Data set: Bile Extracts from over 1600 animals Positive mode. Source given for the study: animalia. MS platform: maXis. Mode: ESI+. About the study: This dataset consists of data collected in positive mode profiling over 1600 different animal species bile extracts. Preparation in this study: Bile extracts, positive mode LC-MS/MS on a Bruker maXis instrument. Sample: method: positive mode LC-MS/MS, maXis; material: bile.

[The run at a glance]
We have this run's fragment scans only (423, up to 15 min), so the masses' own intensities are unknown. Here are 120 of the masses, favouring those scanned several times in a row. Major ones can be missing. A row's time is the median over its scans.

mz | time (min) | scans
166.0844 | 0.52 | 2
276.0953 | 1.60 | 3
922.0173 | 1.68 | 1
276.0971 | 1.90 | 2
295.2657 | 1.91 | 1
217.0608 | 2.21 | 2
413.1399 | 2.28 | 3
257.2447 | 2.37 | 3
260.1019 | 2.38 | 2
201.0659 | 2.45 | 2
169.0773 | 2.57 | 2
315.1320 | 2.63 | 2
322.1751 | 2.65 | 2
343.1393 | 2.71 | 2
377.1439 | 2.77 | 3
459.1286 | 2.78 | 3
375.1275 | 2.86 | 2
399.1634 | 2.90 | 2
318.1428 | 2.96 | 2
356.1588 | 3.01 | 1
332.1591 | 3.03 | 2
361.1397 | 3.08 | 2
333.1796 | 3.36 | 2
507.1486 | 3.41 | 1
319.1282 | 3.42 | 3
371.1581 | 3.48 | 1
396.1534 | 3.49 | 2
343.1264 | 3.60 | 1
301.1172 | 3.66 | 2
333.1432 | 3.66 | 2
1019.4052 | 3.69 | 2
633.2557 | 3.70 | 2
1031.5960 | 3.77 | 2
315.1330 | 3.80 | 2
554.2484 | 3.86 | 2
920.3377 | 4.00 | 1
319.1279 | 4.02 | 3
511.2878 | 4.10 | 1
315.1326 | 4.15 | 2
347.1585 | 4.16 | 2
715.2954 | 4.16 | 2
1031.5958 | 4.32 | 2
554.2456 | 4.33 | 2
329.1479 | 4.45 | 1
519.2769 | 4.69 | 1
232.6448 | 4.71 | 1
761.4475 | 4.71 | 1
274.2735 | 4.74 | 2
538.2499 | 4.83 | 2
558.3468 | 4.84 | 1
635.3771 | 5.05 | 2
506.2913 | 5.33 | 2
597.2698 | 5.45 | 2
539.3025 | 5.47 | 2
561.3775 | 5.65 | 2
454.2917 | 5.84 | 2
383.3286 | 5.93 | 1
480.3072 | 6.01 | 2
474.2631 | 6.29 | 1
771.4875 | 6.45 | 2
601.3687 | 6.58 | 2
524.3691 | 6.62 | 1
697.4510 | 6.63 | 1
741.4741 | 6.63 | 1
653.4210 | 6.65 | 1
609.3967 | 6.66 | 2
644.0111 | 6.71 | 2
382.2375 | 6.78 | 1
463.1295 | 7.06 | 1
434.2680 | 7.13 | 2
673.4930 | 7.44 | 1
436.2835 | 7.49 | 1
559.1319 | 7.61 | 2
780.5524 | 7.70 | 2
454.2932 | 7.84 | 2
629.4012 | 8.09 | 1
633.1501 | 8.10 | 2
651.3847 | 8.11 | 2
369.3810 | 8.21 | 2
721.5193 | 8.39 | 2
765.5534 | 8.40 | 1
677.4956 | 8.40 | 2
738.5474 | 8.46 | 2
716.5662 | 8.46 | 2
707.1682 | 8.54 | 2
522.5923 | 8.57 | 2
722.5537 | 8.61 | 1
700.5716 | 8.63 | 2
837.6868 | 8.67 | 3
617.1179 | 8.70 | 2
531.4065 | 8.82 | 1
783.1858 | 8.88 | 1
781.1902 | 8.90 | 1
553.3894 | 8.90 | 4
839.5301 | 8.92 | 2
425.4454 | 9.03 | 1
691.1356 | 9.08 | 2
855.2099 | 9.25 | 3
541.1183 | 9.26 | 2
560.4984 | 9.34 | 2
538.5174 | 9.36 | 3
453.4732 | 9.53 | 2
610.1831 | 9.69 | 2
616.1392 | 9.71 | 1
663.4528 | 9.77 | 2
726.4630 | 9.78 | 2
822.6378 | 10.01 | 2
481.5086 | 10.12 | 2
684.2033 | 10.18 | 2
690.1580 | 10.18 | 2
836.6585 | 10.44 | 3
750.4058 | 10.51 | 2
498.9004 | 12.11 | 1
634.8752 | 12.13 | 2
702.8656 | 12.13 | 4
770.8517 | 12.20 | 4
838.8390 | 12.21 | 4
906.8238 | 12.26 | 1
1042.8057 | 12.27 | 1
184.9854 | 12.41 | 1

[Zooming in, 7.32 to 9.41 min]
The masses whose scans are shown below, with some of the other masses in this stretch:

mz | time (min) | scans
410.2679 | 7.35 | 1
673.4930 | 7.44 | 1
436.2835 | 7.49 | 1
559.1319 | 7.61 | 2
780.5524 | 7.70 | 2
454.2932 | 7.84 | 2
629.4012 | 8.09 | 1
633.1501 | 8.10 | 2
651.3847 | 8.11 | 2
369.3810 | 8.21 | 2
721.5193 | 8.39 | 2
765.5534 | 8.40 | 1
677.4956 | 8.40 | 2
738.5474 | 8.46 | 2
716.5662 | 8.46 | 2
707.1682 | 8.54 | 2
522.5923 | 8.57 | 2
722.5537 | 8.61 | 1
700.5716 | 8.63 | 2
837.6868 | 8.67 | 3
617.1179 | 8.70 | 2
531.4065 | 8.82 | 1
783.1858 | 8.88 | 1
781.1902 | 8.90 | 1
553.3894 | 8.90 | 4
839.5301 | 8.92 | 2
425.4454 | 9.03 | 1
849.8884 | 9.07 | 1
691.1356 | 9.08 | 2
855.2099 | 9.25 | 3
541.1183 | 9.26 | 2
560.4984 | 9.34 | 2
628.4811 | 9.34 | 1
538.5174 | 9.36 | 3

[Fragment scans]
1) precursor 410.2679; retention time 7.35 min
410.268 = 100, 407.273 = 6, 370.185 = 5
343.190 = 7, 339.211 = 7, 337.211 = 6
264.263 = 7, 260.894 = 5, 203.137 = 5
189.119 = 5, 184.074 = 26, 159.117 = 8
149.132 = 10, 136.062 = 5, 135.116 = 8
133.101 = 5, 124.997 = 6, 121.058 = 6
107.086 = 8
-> By mass alone: 159.117 C12H15+, 149.132 C11H17+, 133.101 C10H13+, 107.086 C8H11+. No confident formula. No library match.

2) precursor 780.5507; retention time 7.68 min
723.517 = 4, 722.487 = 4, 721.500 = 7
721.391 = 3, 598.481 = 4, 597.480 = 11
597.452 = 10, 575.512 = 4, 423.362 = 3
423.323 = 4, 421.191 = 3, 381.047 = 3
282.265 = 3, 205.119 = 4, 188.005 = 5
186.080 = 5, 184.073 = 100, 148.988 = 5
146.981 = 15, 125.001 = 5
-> Likely formula C44H78NO8P ([M+H]+, ion C44H79NO8P+). Confidence 0.85. Likely class: Glycerophospholipids.
Annotated peaks: 423.323 C22H48O5P+ | 184.073 C5H15NO4P+ | 125.001 C2H6O4P+

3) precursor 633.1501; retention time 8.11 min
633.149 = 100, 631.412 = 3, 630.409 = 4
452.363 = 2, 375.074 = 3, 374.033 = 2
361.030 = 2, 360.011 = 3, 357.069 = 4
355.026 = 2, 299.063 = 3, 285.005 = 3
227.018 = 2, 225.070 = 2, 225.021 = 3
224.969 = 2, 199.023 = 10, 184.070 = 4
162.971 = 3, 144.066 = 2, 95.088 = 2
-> Likely siloxane background ion. A better scan would help confirm this. Confidence 0.93.

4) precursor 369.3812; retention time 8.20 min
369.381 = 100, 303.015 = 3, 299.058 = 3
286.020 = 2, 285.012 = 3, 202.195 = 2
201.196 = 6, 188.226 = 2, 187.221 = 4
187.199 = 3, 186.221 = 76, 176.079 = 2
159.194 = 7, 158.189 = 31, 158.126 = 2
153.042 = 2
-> Best ion formula, uncertain: C23H49N2O+. A better scan would help confirm this. Confidence 0.59.
Annotated peaks: 369.381 C23H49N2O+ precursor | 201.196 C11H25N2O+ | 186.221 C12H28N+ | 158.189 C10H24N+
Possible structures for C23H48N2O [M+H]+ (probability): 1-decyl-3-dodecylurea, CCCCCCCCCCCCNC(=O)NCCCCCCCCCC (24%) | 1-octyl-3-tetradecylurea, CCCCCCCCCCCCCCNC(=O)NCCCCCCCC (13%) | other (63%)

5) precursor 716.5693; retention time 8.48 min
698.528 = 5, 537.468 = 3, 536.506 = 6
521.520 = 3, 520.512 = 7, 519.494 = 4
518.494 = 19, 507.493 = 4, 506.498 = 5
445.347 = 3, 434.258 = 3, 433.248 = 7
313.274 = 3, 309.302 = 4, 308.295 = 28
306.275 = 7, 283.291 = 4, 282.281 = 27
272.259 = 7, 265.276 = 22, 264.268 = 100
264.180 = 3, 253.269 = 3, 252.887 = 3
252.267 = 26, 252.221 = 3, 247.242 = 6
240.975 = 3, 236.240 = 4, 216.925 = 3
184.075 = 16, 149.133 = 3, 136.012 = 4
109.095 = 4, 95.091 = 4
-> [M+H]+ of C40H77NO9. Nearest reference: HexCer 34:1;O3; the fit is partial.
Annotated peaks: 536.506 C34H66NO3+ | 520.512 C34H66NO2+ | 282.281 C18H36NO+ | 272.259 C16H34NO2+ | 264.268 C18H34N+ | 252.267 C17H34N+ | 184.075 C12H10NO+

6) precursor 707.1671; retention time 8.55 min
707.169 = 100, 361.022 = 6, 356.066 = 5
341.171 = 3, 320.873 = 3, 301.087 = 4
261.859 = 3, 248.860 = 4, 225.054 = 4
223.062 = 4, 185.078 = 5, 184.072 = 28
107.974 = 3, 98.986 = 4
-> Likely siloxane background ion. A better scan would help confirm this. Confidence 0.93.

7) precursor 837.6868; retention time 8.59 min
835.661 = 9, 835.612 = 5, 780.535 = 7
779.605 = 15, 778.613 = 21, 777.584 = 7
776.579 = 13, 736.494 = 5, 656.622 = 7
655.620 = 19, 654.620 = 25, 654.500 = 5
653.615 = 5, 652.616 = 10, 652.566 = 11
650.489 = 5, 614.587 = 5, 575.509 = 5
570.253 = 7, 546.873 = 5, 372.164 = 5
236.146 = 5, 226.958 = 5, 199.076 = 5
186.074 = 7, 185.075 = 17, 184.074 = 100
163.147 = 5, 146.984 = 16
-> Best ion formula, uncertain: C47H95N2NaO6P+. Confidence 0.74.
Annotated peaks: 779.605 C43H85N2NaO6P+ (loss of C4H10) | 778.613 C44H86NNaO6P+ (loss of C3H9N) | 652.566 C36H79NO6P+ | 650.489 C36H70NNaO5P+ | 575.509 C34H68N2NaO3+ | 199.076 C13H11O2+ | 146.984 C4H4O4P+

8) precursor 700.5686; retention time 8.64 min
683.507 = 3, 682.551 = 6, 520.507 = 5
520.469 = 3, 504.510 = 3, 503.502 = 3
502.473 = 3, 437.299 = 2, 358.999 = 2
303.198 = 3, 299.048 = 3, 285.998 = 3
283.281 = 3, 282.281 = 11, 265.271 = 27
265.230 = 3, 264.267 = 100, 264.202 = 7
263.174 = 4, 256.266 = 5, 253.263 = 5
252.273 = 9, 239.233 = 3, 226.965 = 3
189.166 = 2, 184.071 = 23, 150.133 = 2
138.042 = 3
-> [M+H]+ of HexCer 18:1;O2/16:0, C40H77NO8 (rule-based lipid annotation). Double-bond positions are not determined.
Annotated peaks: 520.507 C34H66NO2+ | 282.281 C18H36NO+ | 264.267 C18H34N+

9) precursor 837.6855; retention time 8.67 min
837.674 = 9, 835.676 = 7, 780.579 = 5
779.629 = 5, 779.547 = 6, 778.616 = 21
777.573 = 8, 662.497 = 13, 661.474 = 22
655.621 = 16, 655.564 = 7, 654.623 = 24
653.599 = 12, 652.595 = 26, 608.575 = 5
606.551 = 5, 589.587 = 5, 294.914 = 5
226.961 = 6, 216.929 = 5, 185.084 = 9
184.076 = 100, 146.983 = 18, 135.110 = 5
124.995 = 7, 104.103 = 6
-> A weak lead: SM 44:4;O2, C49H93N2O6P, [M+H]+. Confidence 0.56.
Annotated peaks: 779.629 C47H88O6P+ (loss of C2H6N2) | 778.616 C46H85NO6P+ (loss of C3H9N) | 608.575 C42H74NO+ | 184.076 C12H10NO+ | 146.983 C4H4O4P+

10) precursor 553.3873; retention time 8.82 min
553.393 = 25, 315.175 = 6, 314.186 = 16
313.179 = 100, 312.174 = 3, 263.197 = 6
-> Likely formula C30H58O5S ([M+Na]+, ion C30H58NaO5S+). Confidence 0.71.
Annotated peaks: 553.393 C30H58NaO5S+ precursor | 313.179 C15H30NaO3S+ | 263.197 C15H28NaO2+
Possible structures for C30H58O5S [M+Na]+ (probability): Didodecyl 3,3'-sulphinylbispropionate, CCCCCCCCCCCCOC(=O)CC[S+]([O-])CCC(=O)OCCCCCCCCCCCC (37%) | other (63%)

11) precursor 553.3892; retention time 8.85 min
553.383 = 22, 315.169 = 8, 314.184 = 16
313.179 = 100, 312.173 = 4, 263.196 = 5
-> The ion is C30H58NaO5S+. Another ion of the same compound would help confirm this.

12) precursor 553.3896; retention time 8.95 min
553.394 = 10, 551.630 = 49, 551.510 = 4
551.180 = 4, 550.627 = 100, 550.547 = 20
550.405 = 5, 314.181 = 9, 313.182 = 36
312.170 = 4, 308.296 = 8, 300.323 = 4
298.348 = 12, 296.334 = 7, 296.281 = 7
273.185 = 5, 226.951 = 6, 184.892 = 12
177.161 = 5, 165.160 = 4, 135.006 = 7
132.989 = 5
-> Best ion formula, uncertain: C30H58NaO5S+. A better scan would help confirm this. Some main peaks are unassigned, so the spectrum may be mixed.

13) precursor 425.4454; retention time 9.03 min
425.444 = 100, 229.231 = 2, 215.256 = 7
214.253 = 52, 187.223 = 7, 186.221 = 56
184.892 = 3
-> [M+H]+ of C27H56N2O; probably 1-dodecyl-3-tetradecylurea, CCCCCCCCCCCCCCNC(=O)NCCCCCCCCCCCC or a near isomer. Confidence 0.75. Likely class: Organic carbonic acids and derivatives.
Annotated peaks: 425.444 C27H57N2O+ precursor | 214.253 C14H32N+ | 186.221 C12H28N+

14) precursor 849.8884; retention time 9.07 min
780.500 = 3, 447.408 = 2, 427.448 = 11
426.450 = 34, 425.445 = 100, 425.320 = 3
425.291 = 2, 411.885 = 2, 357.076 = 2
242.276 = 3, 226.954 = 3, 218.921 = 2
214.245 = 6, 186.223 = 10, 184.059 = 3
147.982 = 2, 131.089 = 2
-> Appears at about the same time as scan 13, and together they fit one molecule, C27H56N2O, as [M+H]+ there and [2M+H]+ here. The ion is then C54H113N4O2+.
Annotated peaks: 425.445 C27H57N2O+

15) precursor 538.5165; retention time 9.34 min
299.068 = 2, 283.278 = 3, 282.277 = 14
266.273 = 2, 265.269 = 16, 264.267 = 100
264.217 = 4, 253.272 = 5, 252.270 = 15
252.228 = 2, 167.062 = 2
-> Lipid: Cer 18:1;O2/16:0 (C34H67NO3, [M+H]+).

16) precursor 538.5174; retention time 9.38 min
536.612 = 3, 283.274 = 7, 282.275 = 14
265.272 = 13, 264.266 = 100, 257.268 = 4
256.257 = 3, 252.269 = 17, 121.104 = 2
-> Lipid Cer 18:1;O2/16:0 (C34H67NO3, [M+H]+), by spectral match. Compound class: ceramide.
Annotated peaks: 252.269 C17H34N+

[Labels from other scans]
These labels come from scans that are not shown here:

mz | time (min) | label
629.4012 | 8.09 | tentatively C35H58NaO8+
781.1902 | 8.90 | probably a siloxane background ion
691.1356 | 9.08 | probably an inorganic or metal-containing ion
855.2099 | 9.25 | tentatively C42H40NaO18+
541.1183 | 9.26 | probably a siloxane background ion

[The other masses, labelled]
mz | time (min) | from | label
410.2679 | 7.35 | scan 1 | unlabelled
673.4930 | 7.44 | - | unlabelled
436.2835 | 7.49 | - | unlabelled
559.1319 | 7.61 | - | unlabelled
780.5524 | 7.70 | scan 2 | probably C44H78NO8P [M+H]+
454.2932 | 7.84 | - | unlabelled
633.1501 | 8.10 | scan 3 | probably a siloxane background ion
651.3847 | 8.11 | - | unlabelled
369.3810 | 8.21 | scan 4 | tentatively C23H49N2O+
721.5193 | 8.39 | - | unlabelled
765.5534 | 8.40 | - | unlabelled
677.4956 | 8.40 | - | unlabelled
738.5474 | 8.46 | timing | probably [M+Na]+ of the molecule that gives 716.5662 (tentatively HexCer 34:1;O3 or an isomer)
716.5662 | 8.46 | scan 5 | tentatively HexCer 34:1;O3 or an isomer, C40H77NO9 [M+H]+
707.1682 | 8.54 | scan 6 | probably a siloxane background ion
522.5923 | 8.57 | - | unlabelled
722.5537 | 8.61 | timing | probably [M+Na]+ of the molecule that gives 700.5716 (HexCer 18:1;O2/16:0)
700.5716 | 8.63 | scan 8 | HexCer 18:1;O2/16:0, C40H77NO8 [M+H]+
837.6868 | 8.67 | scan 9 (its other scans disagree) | tentatively SM 44:4;O2, C49H93N2O6P [M+H]+
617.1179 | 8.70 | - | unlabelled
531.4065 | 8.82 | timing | probably [M+H]+ of the molecule that gives 553.3894 (C30H58O5S)
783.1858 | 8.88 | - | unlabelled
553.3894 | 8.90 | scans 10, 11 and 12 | probably C30H58O5S [M+Na]+
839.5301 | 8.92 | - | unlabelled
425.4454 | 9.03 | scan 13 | likely 1-dodecyl-3-tetradecylurea or an isomer, C27H56N2O [M+H]+, usually a lab contaminant
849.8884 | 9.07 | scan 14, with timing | probably [2M+H]+ of the molecule that gives 425.4454 (likely 1-dodecyl-3-tetradecylurea or an isomer), usually a lab contaminant
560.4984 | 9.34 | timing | probably [M+Na]+ of the molecule that gives 538.5174 (Cer 18:1;O2/16:0)
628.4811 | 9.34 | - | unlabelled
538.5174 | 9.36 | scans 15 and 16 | Cer 18:1;O2/16:0, C34H67NO3 [M+H]+

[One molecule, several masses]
- At 8.46 min, 2 masses probably come from one molecule, tentatively HexCer 34:1;O3 or an isomer (C40H77NO9): 716.5662 [M+H]+ and 738.5474 [M+Na]+.
- At 8.63 min, 2 masses probably come from one molecule, HexCer 18:1;O2/16:0 (C40H77NO8): 700.5716 [M+H]+ and 722.5537 [M+Na]+.
- At 8.90 min, 2 masses probably come from one molecule, C30H58O5S: 553.3894 [M+Na]+ and 531.4065 [M+H]+.
- At 9.03 min, 2 masses probably come from one molecule, likely 1-dodecyl-3-tetradecylurea or an isomer (C27H56N2O), usually a lab contaminant: 425.4454 [M+H]+ and 849.8884 [2M+H]+.
- At 9.36 min, 2 masses probably come from one molecule, Cer 18:1;O2/16:0 (C34H67NO3): 538.5174 [M+H]+ and 560.4984 [M+Na]+.